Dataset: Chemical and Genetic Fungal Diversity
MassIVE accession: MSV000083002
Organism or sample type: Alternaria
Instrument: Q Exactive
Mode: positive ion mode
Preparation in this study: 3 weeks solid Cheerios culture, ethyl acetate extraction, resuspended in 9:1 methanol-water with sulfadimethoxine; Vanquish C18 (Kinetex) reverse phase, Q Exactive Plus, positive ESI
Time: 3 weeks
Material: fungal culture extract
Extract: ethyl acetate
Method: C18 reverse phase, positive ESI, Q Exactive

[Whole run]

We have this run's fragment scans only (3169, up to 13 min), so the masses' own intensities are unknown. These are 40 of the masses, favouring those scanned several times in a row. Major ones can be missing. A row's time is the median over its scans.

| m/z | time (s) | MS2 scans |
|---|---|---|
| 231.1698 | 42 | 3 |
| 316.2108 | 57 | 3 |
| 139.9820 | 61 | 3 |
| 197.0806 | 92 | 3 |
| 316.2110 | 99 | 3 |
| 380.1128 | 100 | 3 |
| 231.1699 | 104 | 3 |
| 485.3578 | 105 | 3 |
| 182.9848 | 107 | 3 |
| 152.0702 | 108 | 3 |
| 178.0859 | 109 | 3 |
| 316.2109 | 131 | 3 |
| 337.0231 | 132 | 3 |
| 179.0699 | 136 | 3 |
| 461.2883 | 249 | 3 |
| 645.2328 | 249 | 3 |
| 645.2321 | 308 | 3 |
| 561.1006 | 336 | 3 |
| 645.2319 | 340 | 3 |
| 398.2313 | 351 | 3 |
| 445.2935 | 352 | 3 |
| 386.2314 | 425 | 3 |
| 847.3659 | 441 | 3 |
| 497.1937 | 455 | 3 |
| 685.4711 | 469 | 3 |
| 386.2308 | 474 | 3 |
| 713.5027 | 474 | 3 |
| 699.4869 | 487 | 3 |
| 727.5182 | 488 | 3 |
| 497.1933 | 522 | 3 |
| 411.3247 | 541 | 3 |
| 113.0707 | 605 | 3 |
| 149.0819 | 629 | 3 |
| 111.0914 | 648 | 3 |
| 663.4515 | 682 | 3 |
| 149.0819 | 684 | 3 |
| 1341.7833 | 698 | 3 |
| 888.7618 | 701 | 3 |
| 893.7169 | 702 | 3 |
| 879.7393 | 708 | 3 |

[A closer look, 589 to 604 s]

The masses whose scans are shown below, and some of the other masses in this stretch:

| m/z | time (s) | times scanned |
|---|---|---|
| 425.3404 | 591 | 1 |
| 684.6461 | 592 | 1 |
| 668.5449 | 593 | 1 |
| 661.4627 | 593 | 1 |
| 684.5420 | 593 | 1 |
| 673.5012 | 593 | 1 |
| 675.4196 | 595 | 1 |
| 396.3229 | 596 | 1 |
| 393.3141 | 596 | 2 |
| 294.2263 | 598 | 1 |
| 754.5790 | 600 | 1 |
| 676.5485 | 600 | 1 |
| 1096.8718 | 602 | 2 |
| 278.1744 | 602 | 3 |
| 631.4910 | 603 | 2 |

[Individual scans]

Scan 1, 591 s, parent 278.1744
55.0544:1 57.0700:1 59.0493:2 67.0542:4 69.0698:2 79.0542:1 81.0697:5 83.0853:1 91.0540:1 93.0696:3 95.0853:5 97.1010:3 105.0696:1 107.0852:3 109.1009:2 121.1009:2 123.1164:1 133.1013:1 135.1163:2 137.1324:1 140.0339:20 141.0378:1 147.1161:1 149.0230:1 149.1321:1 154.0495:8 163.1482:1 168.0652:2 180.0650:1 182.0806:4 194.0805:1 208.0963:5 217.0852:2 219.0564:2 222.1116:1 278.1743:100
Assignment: Likely formula C16H23NO3 ([M+H]+, ion C16H24NO3+). (p = 0.90).
Peak formulas, by exact mass:
  55.0544 C4H7+
  57.0700 C4H9+
  59.0493 C3H7O+
  67.0542 C5H7+
  69.0698 C5H9+
  79.0542 C6H7+
  81.0697 C6H9+
  83.0853 C6H11+
  91.0540 C7H7+
  93.0696 C7H9+
  95.0853 C7H11+
  97.1010 C7H13+
  105.0696 C8H9+
  107.0852 C8H11+
  109.1009 C8H13+
  121.1009 C9H13+
  123.1164 C9H15+
  135.1163 C10H15+
  137.1324 C10H17+
  140.0339 C6H6NO3+
  147.1161 C11H15+
  149.0230 C8H5O3+
  149.1321 C11H17+
  154.0495 C7H8NO3+
  163.1482 C12H19+
  168.0652 C8H10NO3+
  180.0650 C9H10NO3+ (C7H14 lost)
  182.0806 C9H12NO3+ (C7H12 lost)
  194.0805 C10H12NO3+ (C6H12 lost)
  208.0963 C11H14NO3+ (C5H10 lost)
  278.1743 precursor
Structure candidates for C16H23NO3 [M+H]+, most likely first:
  Cordypyridone B, C=CC1(C)CC(C)CC(C)C1c1c(O)ccn(O)c1=O: 0.33
  CC1CC(C)C2c3c(ccn(O)c3=O)OC(C)C2(C)C1: 0.16
  C=CCC1CC(C)CC(C)C1c1c(O)ccn(O)c1=O: 0.12
  Hypocrellutin A, CC1CC(C)C2c3c(ccn(O)c3=O)OC(C)(C1)C2C: 0.10
  something else: 0.29

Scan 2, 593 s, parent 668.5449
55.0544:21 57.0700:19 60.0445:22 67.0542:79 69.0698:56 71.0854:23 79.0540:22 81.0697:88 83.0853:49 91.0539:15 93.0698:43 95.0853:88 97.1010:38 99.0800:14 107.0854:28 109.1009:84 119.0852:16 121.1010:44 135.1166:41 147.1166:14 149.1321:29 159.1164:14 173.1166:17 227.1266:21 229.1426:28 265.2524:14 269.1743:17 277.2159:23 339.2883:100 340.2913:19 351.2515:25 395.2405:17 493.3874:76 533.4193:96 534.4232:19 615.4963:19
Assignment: Best ion formula, uncertain: C39H74NO7+. (p = 0.85).
Peak formulas, by exact mass:
  55.0544 C4H7+
  57.0700 C4H9+
  67.0542 C5H7+
  69.0698 C5H9+
  71.0854 C5H11+
  79.0540 C6H7+
  81.0697 C6H9+
  83.0853 C6H11+
  91.0539 C7H7+
  93.0698 C7H9+
  95.0853 C7H11+
  97.1010 C7H13+
  99.0800 C6H11O+
  107.0854 C8H11+
  109.1009 C8H13+
  119.0852 C9H11+
  121.1010 C9H13+
  135.1166 C10H15+
  147.1166 C11H15+
  149.1321 C11H17+
  159.1164 C12H15+
  173.1166 C9H17O3+
  227.1266 C12H19O4+
  229.1426 C12H21O4+
  265.2524 C18H33O+
  269.1743 C15H25O4+
  277.2159 C18H29O2+
  339.2883 C21H39O3+
  351.2515 C21H35O4+
  493.3874 C30H53O5+
  615.4963 C39H67O5+ (2 H2O + NH3 lost)

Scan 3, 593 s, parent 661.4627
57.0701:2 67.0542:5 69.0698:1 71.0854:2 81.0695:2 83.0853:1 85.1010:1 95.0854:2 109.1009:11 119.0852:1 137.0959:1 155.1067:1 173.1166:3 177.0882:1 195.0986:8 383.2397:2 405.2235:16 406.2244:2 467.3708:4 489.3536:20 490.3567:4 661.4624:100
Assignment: Best ion formula, uncertain: C37H66NaO8+.
Peak formulas, by exact mass:
  57.0701 C4H9+
  67.0542 C5H7+
  69.0698 C5H9+
  71.0854 C5H11+
  81.0695 C6H9+
  83.0853 C6H11+
  85.1010 C6H13+
  95.0854 C7H11+
  109.1009 C8H13+
  119.0852 C9H11+
  137.0959 C9H13O+
  173.1166 C9H17O3+
  177.0882 C9H14NaO2+
  195.0986 C9H16NaO3+
  383.2397 C19H36NaO6+
  405.2235 C21H34NaO6+
  489.3536 C28H50NaO5+
  661.4624 precursor

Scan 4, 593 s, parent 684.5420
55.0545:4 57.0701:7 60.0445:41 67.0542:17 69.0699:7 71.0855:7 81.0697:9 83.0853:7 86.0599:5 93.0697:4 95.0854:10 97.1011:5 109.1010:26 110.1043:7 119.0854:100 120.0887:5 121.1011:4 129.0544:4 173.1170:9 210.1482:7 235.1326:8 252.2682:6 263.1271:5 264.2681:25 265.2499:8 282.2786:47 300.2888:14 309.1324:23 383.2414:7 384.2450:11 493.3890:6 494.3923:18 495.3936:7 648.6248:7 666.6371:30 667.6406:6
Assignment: Best ion formula, uncertain: C39H74NO8+. This scan alone may not settle the call. (p = 0.73).
Peak formulas, by exact mass:
  57.0701 C4H9+
  60.0445 C2H6NO+
  67.0542 C5H7+
  69.0699 C5H9+
  71.0855 C5H11+
  81.0697 C6H9+
  83.0853 C6H11+
  86.0599 C4H8NO+
  95.0854 C7H11+
  97.1011 C7H13+
  109.1010 C8H13+
  119.0854 C9H11+
  121.1011 C9H13+
  129.0544 C6H9O3+
  173.1170 C9H17O3+
  210.1482 C12H20NO2+
  235.1326 C14H19O3+
  252.2682 C17H34N+
  263.1271 C15H19O4+
  264.2681 C18H34N+
  282.2786 C18H36NO+
  300.2888 C18H38NO2+
  309.1324 C16H21O6+
  383.2414 C21H35O6+
  493.3890 C30H53O5+

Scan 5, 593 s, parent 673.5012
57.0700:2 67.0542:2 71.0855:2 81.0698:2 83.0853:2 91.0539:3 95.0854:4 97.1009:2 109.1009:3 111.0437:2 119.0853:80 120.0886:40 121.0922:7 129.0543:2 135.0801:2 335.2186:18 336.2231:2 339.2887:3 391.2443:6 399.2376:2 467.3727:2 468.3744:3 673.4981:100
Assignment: Best ion formula, uncertain: C39H70NaO7+. (p = 0.56).
Peak formulas, by exact mass:
  95.0854 C7H11+
  119.0853 C9H11+
  335.2186 C18H32NaO4+
  391.2443 C21H36NaO5+
  673.4981 precursor

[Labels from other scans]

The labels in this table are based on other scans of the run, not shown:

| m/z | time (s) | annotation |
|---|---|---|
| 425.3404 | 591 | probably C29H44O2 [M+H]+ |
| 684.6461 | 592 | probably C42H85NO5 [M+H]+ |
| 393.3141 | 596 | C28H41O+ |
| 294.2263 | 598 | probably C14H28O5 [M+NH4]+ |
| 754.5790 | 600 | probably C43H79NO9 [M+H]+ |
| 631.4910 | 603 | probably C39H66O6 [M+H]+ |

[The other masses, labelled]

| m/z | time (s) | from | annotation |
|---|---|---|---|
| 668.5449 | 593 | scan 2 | tentatively C39H74NO7+ |
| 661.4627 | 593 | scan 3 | tentatively C37H66NaO8+ |
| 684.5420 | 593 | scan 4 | tentatively C39H74NO8+ |
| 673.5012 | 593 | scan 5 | tentatively C39H70NaO7+ |
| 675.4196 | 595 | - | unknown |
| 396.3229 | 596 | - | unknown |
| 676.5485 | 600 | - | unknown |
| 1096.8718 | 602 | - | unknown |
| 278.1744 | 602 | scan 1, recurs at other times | probably C16H23NO3 [M+H]+ (perhaps background, or a peak's tail) |